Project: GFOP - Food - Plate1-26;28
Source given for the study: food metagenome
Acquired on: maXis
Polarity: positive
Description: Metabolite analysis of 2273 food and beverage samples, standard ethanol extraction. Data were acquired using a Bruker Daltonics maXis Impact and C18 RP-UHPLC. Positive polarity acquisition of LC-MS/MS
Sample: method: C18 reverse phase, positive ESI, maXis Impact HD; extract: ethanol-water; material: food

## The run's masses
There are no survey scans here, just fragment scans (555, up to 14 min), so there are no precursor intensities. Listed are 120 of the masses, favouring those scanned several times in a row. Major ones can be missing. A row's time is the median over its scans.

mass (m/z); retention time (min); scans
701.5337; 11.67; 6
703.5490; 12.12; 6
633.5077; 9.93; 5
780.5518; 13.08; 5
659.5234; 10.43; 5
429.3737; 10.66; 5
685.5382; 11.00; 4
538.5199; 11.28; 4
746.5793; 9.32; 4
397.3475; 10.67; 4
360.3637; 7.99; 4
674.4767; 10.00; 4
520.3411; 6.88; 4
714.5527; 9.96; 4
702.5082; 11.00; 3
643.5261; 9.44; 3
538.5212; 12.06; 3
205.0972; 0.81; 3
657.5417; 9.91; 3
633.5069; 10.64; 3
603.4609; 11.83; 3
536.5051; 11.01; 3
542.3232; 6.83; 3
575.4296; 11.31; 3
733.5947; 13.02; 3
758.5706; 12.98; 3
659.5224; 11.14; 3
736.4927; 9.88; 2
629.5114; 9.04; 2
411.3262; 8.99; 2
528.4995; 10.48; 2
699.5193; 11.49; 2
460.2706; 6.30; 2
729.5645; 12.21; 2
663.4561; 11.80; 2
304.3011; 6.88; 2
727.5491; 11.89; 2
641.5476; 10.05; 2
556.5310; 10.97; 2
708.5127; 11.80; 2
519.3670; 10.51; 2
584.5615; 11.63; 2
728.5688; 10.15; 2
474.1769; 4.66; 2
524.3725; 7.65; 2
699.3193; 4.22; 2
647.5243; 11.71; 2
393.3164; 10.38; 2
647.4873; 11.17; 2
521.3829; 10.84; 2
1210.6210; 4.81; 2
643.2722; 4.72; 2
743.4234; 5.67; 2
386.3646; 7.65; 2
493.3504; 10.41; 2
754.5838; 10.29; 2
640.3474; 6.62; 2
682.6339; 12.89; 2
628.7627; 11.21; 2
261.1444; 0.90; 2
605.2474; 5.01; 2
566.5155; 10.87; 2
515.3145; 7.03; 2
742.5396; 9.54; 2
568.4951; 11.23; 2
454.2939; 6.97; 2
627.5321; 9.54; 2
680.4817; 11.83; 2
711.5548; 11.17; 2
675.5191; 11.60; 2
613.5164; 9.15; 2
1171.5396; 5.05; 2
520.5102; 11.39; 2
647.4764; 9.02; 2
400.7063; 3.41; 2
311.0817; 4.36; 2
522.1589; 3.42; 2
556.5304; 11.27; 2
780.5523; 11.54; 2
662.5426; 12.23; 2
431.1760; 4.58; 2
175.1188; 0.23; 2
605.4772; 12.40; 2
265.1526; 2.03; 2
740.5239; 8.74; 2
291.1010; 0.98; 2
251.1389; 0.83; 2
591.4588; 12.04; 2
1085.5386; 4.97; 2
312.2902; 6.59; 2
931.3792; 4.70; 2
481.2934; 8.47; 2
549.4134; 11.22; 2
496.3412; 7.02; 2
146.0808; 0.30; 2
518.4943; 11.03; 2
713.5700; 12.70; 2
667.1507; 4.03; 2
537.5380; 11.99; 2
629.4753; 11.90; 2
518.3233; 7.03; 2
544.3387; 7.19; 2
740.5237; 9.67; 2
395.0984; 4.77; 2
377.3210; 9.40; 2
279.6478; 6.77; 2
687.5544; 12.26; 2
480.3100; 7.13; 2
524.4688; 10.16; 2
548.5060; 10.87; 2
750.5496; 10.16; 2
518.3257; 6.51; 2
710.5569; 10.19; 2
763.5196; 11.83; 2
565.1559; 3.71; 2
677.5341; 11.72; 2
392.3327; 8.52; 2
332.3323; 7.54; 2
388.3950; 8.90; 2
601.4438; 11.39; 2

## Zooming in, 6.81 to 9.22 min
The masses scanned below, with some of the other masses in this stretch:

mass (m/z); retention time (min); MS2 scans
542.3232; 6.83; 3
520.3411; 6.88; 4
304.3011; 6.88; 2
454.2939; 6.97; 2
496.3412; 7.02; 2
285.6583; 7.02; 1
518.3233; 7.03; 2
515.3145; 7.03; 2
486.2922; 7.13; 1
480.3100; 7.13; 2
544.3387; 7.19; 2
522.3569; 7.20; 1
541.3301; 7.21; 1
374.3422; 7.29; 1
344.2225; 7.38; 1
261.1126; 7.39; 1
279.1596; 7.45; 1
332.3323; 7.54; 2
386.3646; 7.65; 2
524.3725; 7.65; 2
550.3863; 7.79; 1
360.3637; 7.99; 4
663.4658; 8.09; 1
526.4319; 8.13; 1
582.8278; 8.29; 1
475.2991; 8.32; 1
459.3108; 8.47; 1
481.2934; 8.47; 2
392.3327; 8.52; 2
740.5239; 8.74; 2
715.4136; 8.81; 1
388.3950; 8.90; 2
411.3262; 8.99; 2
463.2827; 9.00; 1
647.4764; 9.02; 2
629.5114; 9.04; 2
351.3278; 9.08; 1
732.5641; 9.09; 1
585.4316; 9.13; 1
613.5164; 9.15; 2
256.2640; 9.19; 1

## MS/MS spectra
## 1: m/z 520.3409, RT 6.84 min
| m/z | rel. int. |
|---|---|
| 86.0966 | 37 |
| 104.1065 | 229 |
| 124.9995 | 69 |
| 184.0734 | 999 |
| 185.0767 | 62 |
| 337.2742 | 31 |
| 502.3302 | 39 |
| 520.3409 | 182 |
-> lysophosphatidylcholine; LPC 18:2; C26H50NO7P; [M+H]+.
Peak assignments:
  104.1065 C5H14NO+
  124.9995 C2H6O4P+
  184.0734 C5H15NO4P+
  520.3409 precursor

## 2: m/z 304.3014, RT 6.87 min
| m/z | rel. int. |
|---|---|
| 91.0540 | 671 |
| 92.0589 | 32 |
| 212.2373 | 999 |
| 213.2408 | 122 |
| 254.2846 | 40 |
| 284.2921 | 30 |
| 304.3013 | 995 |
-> Benzododecinium, CCCCCCCCCCCC[N+](C)(C)Cc1ccccc1 or a close isomer (C21H38N, [M]+). Estimated probability 0.96. Likely class: Benzene and substituted derivatives.
Peak assignments:
  91.0540 C7H7+
  212.2373 C14H30N+
  254.2846 C17H36N+
  304.3013 precursor

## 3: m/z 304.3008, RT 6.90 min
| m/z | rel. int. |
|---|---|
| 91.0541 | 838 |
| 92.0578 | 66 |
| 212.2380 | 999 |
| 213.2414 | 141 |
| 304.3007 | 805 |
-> Benzododecinium, CCCCCCCCCCCC[N+](C)(C)Cc1ccccc1 or a close isomer (C21H38N, [M]+). Estimated probability 0.97. Likely class: Benzene and substituted derivatives.
Peak assignments:
  91.0541 C7H7+
  212.2380 C14H30N+
  304.3007 precursor

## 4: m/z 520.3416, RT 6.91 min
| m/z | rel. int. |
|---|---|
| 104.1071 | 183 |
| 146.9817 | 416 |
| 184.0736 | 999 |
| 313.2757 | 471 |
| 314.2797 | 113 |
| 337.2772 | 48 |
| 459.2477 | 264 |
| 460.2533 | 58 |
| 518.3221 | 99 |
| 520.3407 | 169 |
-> Tentatively the lipid LPC 18:2 (C26H50NO7P, [M+H]+). Estimated probability 0.54.
Peak assignments:
  104.1071 C5H14NO+
  184.0736 C5H15NO4P+
  313.2757 C19H37O3+
  520.3407 precursor

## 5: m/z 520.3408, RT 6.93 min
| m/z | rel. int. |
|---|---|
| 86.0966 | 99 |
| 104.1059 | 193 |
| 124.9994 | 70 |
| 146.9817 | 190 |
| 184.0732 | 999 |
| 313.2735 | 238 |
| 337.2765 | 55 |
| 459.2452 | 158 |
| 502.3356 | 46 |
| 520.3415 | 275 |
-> Tentatively the lipid LPC 18:2 (C26H50NO7P, [M+H]+). Estimated probability 0.54.
Peak assignments:
  86.0966 C5H12N+
  104.1059 C5H14NO+
  124.9994 C2H6O4P+
  184.0732 C5H15NO4P+
  313.2735 C19H37O3+
  520.3415 precursor

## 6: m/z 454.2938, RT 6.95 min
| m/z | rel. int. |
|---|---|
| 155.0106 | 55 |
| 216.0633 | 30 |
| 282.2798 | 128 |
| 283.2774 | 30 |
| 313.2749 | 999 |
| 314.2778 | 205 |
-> [M+H]+ of LPE 16:0, C21H44NO7P (rule-based lipid annotation). Branching and the place of the chain on the backbone are not determined.
Peak assignments:
  155.0106 C3H8O5P+
  282.2798 C18H36NO+
  313.2749 C19H37O3+

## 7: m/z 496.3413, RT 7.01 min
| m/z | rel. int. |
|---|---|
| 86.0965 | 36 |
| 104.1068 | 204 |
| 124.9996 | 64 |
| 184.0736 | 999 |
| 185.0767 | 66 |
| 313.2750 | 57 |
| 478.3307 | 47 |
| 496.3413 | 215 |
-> Level 3: LPC 16:0 | C24H50NO7P | [M+H]+.
Peak assignments:
  104.1068 C5H14NO+
  124.9996 C2H6O4P+
  184.0736 C5H15NO4P+
  313.2750 C19H37O3+
  478.3307 C24H49NO6P+
  496.3413 precursor

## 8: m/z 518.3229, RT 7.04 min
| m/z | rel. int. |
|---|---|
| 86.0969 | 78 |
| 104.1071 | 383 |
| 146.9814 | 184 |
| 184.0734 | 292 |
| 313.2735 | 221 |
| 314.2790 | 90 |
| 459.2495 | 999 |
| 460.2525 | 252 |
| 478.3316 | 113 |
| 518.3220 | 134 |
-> Elutes with scan 7, and together they fit one molecule, C24H50NO7P, as [M+H]+ there and [M+Na]+ here. Level 3: C24H50NO7P | [M+Na]+ | LPC 16:0 or isomer.
Peak assignments:
  86.0969 C5H12N+
  104.1071 C5H14NO+
  146.9814 C2H5NaO4P+
  313.2735 C19H37O3+
  459.2495 C21H41NaO7P+
  518.3220 precursor

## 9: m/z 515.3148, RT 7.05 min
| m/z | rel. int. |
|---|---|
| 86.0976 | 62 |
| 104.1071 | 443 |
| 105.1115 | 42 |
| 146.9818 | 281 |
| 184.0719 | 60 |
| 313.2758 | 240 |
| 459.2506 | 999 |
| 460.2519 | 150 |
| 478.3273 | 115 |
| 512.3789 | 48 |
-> Ion formula probably C32H44NaO4+. Another ion of the same compound would help confirm this.

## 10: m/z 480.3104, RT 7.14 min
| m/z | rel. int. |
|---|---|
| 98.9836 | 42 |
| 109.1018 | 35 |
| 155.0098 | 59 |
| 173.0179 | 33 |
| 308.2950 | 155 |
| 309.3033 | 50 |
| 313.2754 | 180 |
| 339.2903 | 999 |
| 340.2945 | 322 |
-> Lipid: LPE 18:1 (C23H46NO7P, [M+H]+).
Peak assignments:
  98.9836 H4O4P+
  155.0098 C3H8O5P+
  308.2950 C20H38NO+
  339.2903 C21H39O3+

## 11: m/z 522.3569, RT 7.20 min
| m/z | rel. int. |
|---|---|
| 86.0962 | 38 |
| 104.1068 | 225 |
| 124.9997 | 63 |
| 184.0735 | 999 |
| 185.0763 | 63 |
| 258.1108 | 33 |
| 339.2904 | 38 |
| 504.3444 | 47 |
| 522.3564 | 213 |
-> [M+H]+ of LPC 18:1, C26H52NO7P (rule-based lipid annotation). The chain is known only by its carbons and double bonds.
Peak assignments:
  104.1068 C5H14NO+
  124.9997 C2H6O4P+
  184.0735 C5H15NO4P+
  504.3444 C26H51NO6P+
  522.3564 precursor

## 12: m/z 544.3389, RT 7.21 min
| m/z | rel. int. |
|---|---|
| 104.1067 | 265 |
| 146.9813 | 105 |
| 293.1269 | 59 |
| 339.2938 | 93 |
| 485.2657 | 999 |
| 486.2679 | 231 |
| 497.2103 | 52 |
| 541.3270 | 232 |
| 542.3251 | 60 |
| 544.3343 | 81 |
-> Comes out with scan 11, and the two masses fit one molecule, C26H52NO7P, as [M+H]+ there and [M+Na]+ here. So this ion is probably C26H52NNaO7P+.
Peak assignments:
  104.1067 C5H14NO+
  146.9813 C2H5NaO4P+
  485.2657 C23H43NaO7P+
  544.3343 precursor

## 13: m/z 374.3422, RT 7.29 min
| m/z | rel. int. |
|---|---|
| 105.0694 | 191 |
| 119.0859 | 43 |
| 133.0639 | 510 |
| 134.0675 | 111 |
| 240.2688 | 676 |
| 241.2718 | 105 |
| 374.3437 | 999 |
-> C25H44NO+; most likely C25H44NO as [M]+. No structure assigned. Estimated probability 0.79.
Peak assignments:
  105.0694 C8H9+
  119.0859 C9H11+
  133.0639 C9H9O+
  240.2688 C16H34N+
  374.3437 precursor
Chance of each structure for C25H44NO [M]+:
  CCCCCCCCCCCCCC[N+](C)(C)Cc1ccc(C(C)=O)cc1 (in silico) (0.20)
  not listed (0.80)

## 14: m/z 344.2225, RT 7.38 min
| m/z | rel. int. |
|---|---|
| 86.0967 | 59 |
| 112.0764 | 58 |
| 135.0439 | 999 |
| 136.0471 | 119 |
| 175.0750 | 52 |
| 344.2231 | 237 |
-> Ion formula C21H30NO3+; adduct and structure open. Estimated probability 1.00. Likely class: Benzodioxoles.
Peak assignments:
  86.0967 C5H12N+
  112.0764 C6H10NO+
  135.0439 C8H7O2+
  175.0750 C11H11O2+
  344.2231 precursor

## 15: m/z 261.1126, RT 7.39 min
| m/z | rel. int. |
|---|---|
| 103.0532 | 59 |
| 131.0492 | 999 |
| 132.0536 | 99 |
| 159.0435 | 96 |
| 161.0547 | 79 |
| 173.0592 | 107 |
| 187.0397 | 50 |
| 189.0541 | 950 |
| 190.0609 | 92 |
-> C15H17O4+; most likely C15H16O4 as [M+H]+. No structure assigned. Estimated probability 0.74. Likely class: Coumarins and derivatives.
Peak assignments:
  103.0532 C8H7+
  131.0492 C9H7O+
  159.0435 C10H7O2+
  173.0592 C11H9O2+
  187.0397 C11H7O3+
  189.0541 C11H9O3+
Chance of each structure:
  Meranzin, COc1ccc2ccc(=O)oc2c1CC(O)C(C)(C)O as [M+H-H2O]+ (0.13)
  Isomeranzin, COc1ccc2ccc(=O)oc2c1CC(=O)C(C)C as [M+H]+ (0.09)
  Meranzin, COc1ccc2ccc(=O)oc2c1CC1OC1(C)C as [M+H]+ (0.08)
  not listed (0.70)

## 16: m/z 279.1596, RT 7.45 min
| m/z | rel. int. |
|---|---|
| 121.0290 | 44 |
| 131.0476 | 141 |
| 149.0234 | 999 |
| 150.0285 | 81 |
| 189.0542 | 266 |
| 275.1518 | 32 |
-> C16H23O4+; most likely C16H22O4 as [M+H]+. No structure assigned. Estimated probability 0.95. Likely class: Benzene and substituted derivatives.
Peak assignments:
  121.0290 C7H5O2+
  149.0234 C8H5O3+
Chance of each structure for C16H22O4 [M+H]+:
  Dibutyl phthalate, CCCCOC(=O)c1ccccc1C(=O)OCCCC (0.46)
  Diisobutyl phthalate, CC(C)COC(=O)c1ccccc1C(=O)OCC(C)C (0.07)
  Octyl hydrogen phthalate, CCCCCCCCOC(=O)c1ccccc1C(=O)O (0.03)
  not listed (0.44)

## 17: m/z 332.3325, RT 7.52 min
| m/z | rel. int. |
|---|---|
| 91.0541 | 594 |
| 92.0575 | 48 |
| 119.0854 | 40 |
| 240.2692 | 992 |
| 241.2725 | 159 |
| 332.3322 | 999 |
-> Benzyl-dimethyl-tetradecylammonium, CCCCCCCCCCCCCC[N+](C)(C)Cc1ccccc1 or a close isomer (C23H42N, [M]+). Estimated probability 0.97. Likely class: Benzene and substituted derivatives.
Peak assignments:
  91.0541 C7H7+
  119.0854 C9H11+
  240.2692 C16H34N+
  332.3322 precursor

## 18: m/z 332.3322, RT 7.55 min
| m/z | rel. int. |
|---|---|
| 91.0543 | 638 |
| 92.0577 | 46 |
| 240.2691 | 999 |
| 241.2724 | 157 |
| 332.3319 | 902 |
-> Benzyl-dimethyl-tetradecylammonium, CCCCCCCCCCCCCC[N+](C)(C)Cc1ccccc1 or a close isomer (C23H42N, [M]+). Estimated probability 0.97.
Peak assignments:
  91.0543 C7H7+
  240.2691 C16H34N+
  332.3319 precursor

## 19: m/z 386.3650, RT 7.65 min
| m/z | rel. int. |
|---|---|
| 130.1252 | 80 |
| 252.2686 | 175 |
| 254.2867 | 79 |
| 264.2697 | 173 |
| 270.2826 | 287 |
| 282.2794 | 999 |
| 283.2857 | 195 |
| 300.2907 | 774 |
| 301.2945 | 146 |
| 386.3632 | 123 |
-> Ranked ion formulas (unconfirmed): C23H48NO3+, score 0.68. If right, neutral C23H47NO3, [M+H]+. If C23H48NO3+: assigned ions: 300.2907 C18H38NO2+, 282.2794 C18H36NO+, 252.2686 C17H34N+.

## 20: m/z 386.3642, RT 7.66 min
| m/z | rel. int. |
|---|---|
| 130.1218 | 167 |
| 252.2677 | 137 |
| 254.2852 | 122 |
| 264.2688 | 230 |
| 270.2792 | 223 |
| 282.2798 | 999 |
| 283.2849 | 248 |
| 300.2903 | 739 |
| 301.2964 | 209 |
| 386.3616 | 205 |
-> C23H48NO3+; most likely C23H47NO3 as [M+H]+. No structure assigned. Estimated probability 0.72.
Peak assignments:
  130.1218 C7H16NO+
  252.2677 C17H34N+
  254.2852 C17H36N+
  270.2792 C17H36NO+
  282.2798 C18H36NO+
  300.2903 C18H38NO2+
  386.3616 precursor

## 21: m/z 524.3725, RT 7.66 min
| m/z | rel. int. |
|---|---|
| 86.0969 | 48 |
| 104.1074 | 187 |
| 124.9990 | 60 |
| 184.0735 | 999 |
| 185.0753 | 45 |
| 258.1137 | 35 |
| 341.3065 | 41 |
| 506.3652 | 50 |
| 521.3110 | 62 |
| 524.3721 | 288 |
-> Fragments are those of a lysophosphatidylcholine. Mass fits LPC 18:0, C26H54NO7P, as [M+H]+.
Peak assignments:
  86.0969 C5H12N+
  104.1074 C5H14NO+
  124.9990 C2H6O4P+
  184.0735 C5H15NO4P+
  341.3065 C21H41O3+
  524.3721 precursor

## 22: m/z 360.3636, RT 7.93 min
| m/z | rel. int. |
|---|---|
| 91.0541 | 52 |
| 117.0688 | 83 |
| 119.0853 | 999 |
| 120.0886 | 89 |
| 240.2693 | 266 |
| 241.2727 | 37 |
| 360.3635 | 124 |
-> Ion formula C25H46N+; adduct and structure open. Estimated probability 1.00. Likely class: Benzene and substituted derivatives.
Peak assignments:
  91.0541 C7H7+
  117.0688 C9H9+
  119.0853 C9H11+
  240.2693 C16H34N+
  360.3635 precursor

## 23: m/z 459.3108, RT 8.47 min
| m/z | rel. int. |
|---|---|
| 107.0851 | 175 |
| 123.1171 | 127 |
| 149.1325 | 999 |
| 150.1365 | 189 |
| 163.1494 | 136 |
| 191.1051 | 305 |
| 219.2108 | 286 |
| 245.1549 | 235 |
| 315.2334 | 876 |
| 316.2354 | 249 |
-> C28H43O5+; most likely C28H42O5 as [M+H]+. No structure assigned. Estimated probability 0.83.
Peak assignments:
  107.0851 C8H11+
  123.1171 C9H15+
  149.1325 C11H17+
  219.2108 C16H27+
  245.1549 C16H21O2+
  315.2334 C21H31O2+
Chance of each structure for C28H42O5 [M+H]+:
  Chaxine B, CC(C)C(C)C=CC(C)C1CCC2C(=CC(=O)OC3(C)CCC(O)CC3=O)C(=O)CCC21C (0.19)
  not listed (0.81)

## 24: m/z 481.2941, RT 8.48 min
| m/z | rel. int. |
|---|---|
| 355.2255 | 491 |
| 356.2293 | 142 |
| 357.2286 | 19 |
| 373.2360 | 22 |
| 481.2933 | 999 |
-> Elutes with scan 23, and together they fit one molecule, C28H42O5, as [M+H]+ there and [M+Na]+ here. That would make the ion C28H42NaO5+.

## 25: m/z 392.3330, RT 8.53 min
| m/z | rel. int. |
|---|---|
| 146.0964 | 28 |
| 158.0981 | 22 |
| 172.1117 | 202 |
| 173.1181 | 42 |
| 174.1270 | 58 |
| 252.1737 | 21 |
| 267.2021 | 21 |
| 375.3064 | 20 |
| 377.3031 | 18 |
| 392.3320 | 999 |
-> Ranked ion formulas (unconfirmed): C28H42N+, score 0.73. If C28H42N+: assigned product ions: 375.3064 C28H39+, 252.1737 C18H22N+, 174.1270 C12H16N+, 172.1117 C12H14N+, 146.0964 C10H12N+.

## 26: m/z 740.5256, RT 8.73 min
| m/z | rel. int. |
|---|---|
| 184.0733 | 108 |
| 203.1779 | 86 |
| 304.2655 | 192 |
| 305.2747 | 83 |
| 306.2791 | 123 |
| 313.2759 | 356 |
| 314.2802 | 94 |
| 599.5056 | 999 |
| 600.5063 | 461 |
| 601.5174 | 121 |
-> Ion formula C41H75NO8P+; adduct and structure open. Estimated probability 1.00. Likely class: Glycerophospholipids.
Peak assignments:
  184.0733 C5H15NO4P+
  203.1779 C15H23+
  306.2791 C20H36NO+
  313.2759 C22H35N+•
  599.5056 C39H67O4+
  601.5174 C39H69O4+

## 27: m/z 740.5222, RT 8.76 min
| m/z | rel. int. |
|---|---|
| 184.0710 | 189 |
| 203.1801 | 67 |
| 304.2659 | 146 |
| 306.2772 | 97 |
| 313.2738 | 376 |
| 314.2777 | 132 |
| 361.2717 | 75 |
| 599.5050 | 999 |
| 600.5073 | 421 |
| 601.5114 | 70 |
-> Ion formula C41H75NO8P+; adduct and structure open. Estimated probability 1.00. Likely class: Glycerophospholipids.
Peak assignments:
  203.1801 C15H23+
  306.2772 C20H36NO+
  313.2738 C19H37O3+
  361.2717 C23H37O3+
  599.5050 C39H67O4+

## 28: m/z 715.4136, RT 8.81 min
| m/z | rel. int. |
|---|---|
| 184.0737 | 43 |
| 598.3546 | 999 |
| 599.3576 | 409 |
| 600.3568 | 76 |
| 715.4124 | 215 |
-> Ion formula probably C35H65NaO11P+. Another ion of the same compound would help confirm this.

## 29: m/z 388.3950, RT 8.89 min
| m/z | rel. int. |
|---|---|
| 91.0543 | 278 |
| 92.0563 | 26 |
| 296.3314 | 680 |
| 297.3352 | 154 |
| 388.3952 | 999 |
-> N-Benzyldimethylstearyl ammonium, CCCCCCCCCCCCCCCCCC[N+](C)(C)Cc1ccccc1 or a close isomer (C27H50N, [M]+). Estimated probability 0.96. Likely class: Benzene and substituted derivatives.
Peak assignments:
  91.0543 C7H7+
  296.3314 C20H42N+

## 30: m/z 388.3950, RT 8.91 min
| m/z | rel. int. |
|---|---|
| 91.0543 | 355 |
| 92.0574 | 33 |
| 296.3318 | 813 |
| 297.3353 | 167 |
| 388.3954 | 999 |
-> N-Benzyldimethylstearyl ammonium, CCCCCCCCCCCCCCCCCC[N+](C)(C)Cc1ccccc1 or a close isomer (C27H50N, [M]+). Estimated probability 0.96.
Peak assignments:
  91.0543 C7H7+
  296.3318 C20H42N+
  388.3954 precursor

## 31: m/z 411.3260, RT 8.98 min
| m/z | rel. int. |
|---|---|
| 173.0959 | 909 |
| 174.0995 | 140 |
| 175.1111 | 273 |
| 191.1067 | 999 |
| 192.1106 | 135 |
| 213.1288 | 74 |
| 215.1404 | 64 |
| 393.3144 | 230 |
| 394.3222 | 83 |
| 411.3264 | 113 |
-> Ion formula C28H43O2+; adduct and structure open. Estimated probability 1.00. Likely class: Steroids and steroid derivatives.
Peak assignments:
  173.0959 C12H13O+
  175.1111 C12H15O+
  191.1067 C12H15O2+
  393.3144 C28H41O+
  411.3264 precursor

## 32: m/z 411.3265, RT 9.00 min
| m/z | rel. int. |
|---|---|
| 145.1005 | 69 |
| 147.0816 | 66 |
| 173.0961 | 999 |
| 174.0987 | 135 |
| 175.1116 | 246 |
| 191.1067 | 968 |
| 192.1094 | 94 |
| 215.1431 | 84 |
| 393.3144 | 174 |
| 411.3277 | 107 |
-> C28H43O2+; most likely C28H42O2 as [M+H]+. No structure assigned. Estimated probability 0.97. Likely class: Steroids and steroid derivatives.
Peak assignments:
  145.1005 C11H13+
  173.0961 C12H13O+
  175.1116 C12H15O+
  191.1067 C12H15O2+
  215.1431 C15H19O+
  393.3144 C28H41O+
  411.3277 precursor
Chance of each structure:
  C=C(CCC(C)C1CCC2C3=C(CCC21C)C1(C)CCC(O)CC1=CC3=O)C(C)C as [M+H]+ (in silico) (0.18)
  Ergosterol peroxide, CC(C)C(C)C=CC(C)C1CCC2C1(C)CCC1C23C=CC2(CC(O)CCC12C)OO3 as [M+H-H2O]+ (0.13)
  not listed (0.69)

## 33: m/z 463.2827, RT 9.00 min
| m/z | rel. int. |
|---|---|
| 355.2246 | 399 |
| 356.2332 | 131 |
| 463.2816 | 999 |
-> C28H40NaO4+; most likely C28H40O4 as [M+Na]+. No structure assigned. Estimated probability 0.76.
Chance of each structure for C28H40O4 [M+Na]+:
  Jiangxienone, CC(C)C(C)C=CC(C)C1CCC2C(=CC(=O)OC3(C)CCC=CC3=O)C(=O)CCC21C (0.48)
  not listed (0.52)

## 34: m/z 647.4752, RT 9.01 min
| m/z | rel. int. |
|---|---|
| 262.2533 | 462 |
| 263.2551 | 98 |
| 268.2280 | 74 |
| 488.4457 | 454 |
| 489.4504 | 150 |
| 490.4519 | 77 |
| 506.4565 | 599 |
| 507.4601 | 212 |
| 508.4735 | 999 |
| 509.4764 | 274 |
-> Tentatively the lipid PE-Cer 32:2;O3 (C34H67N2O7P, [M+H]+). Estimated probability 0.56.
Peak assignments:
  262.2533 C18H32N+
  268.2280 C16H30NO2+
  488.4457 C32H58NO2+
  506.4565 C32H60NO3+
  508.4735 C32H62NO3+

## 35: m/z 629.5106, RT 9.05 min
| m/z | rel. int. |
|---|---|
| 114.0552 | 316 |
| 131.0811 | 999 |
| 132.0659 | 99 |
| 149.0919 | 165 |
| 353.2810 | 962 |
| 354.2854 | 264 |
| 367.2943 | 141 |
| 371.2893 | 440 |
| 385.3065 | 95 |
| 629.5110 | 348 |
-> C35H69N2O7+; most likely C35H68N2O7 as [M+H]+. No structure assigned. Estimated probability 0.79.
Peak assignments:
  114.0552 C5H8NO2+
  131.0811 C5H11N2O2+
  132.0659 C5H10NO3+
  149.0919 C5H13N2O3+
  353.2810 C20H37N2O3+
  367.2943 C21H39N2O3+
  371.2893 C20H39N2O4+
  385.3065 C21H41N2O4+
  629.5110 precursor

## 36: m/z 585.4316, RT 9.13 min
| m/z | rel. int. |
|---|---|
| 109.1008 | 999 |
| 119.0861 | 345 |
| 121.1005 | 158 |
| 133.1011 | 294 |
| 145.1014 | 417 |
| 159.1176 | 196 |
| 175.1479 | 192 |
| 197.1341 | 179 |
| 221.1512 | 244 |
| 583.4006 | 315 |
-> Level 3: C40H56O3 | [M+H]+ | Antheraxanthin or isomer | CC(C=CC=C(C)C=CC1=C(C)CC(O)CC1(C)C)=CC=CC=C(C)C=CC=C(C)C=CC12OC1(C)CC(O)CC2(C)C. Belongs to Lipids and lipid-like molecules / Prenol lipids.
Peak assignments:
  109.1008 C8H13+
  119.0861 C9H11+
  121.1005 C9H13+
  133.1011 C10H13+
  145.1014 C11H13+
  159.1176 C12H15+
  175.1479 C13H19+

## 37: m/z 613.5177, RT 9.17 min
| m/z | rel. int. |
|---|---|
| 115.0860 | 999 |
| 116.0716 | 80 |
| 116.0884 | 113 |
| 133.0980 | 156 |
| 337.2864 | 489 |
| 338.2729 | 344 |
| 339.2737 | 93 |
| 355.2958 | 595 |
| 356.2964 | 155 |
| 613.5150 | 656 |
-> C35H69N2O6+; most likely C35H68N2O6 as [M+H]+. No structure assigned. Estimated probability 0.98.
Peak assignments:
  115.0860 C5H11N2O+
  116.0716 C5H10NO2+
  133.0980 C5H13N2O2+
  355.2958 C20H39N2O3+
  613.5150 precursor
Chance of each structure for C35H68N2O6 [M+H]+:
  CC(C)CCCCCCCCCC(O)CC(=O)OC(CCCCCCCCCC(C)C)CC(=O)NC(CCCN)C(=O)O (in silico) (0.14)
  not listed (0.86)

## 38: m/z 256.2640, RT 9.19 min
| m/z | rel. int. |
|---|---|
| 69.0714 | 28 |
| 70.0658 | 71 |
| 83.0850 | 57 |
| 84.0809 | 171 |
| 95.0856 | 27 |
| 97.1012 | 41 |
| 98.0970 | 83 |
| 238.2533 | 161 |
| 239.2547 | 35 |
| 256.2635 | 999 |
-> C16H34NO+; most likely C16H33NO as [M+H]+. No structure assigned. Estimated probability 0.99.
Peak assignments:
  70.0658 C4H8N+
  83.0850 C6H11+
  84.0809 C5H10N+
  95.0856 C7H11+
  97.1012 C7H13+
  98.0970 C6H12N+
  238.2533 C16H32N+
  256.2635 precursor

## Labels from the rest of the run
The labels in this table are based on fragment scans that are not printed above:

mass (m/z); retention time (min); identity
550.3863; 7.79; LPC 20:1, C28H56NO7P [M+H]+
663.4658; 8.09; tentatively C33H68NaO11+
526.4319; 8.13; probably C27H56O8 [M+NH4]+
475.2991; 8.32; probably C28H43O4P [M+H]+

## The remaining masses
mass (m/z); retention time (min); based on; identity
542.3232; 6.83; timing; probably [M+Na]+ of the molecule that gives 520.3411 (LPC 18:2)
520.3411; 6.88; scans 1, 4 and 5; LPC 18:2, C26H50NO7P [M+H]+
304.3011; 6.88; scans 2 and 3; Benzododecinium or an isomer, C21H38N [M]+, usually a lab contaminant
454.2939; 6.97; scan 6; LPE 16:0, C21H44NO7P [M+H]+
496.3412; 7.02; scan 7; LPC 16:0, C24H50NO7P [M+H]+
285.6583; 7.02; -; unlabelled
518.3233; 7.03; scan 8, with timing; probably [M+Na]+ of the molecule that gives 496.3412 (LPC 16:0)
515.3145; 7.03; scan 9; tentatively C32H44NaO4+
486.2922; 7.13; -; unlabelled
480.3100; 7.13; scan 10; LPE 18:1, C23H46NO7P [M+H]+
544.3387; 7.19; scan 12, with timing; probably [M+Na]+ of the molecule that gives 522.3569 (LPC 18:1)
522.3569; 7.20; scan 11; LPC 18:1, C26H52NO7P [M+H]+
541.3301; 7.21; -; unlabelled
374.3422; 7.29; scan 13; probably C25H44NO [M]+
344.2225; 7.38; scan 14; C21H30NO3+
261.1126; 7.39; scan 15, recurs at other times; probably C15H16O4 [M+H]+ (perhaps background, or a peak's tail)
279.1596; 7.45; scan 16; probably C16H22O4 [M+H]+
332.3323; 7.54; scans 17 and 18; Benzyl-dimethyl-tetradecylammonium or an isomer, C23H42N [M]+, usually a lab contaminant
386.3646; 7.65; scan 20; probably C23H47NO3 [M+H]+
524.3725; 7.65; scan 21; LPC 18:0, C26H54NO7P [M+H]+
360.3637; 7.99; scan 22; C25H46N+
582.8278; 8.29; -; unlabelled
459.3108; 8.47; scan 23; probably C28H42O5 [M+H]+
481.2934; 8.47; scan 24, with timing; probably [M+Na]+ of the molecule that gives 459.3108 (C28H42O5)
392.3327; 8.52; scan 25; unlabelled
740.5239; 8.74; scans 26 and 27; C41H75NO8P+
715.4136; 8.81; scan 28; tentatively C35H65NaO11P+
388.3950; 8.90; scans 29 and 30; N-Benzyldimethylstearyl ammonium or an isomer, C27H50N [M]+, usually a lab contaminant
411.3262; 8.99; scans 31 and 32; probably C28H42O2 [M+H]+
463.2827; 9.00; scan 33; probably C28H40O4 [M+Na]+
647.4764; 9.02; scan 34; tentatively PE-Cer 32:2;O3, C34H67N2O7P [M+H]+
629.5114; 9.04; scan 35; probably C35H68N2O7 [M+H]+
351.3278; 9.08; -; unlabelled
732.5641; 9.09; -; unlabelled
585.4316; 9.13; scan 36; tentatively Antheraxanthin or an isomer, C40H56O3 [M+H]+
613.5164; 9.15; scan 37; probably C35H68N2O6 [M+H]+
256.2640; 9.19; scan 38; probably C16H33NO [M+H]+

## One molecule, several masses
- At 6.88 min, 2 masses probably come from one molecule, LPC 18:2 (C26H50NO7P): 520.3411 [M+H]+ and 542.3232 [M+Na]+.
- At 7.02 min, 2 masses probably come from one molecule, LPC 16:0 (C24H50NO7P): 496.3412 [M+H]+ and 518.3233 [M+Na]+.
- At 7.20 min, 2 masses probably come from one molecule, LPC 18:1 (C26H52NO7P): 522.3569 [M+H]+ and 544.3387 [M+Na]+.
- At 8.47 min, 2 masses probably come from one molecule, C28H42O5: 459.3108 [M+H]+ and 481.2934 [M+Na]+.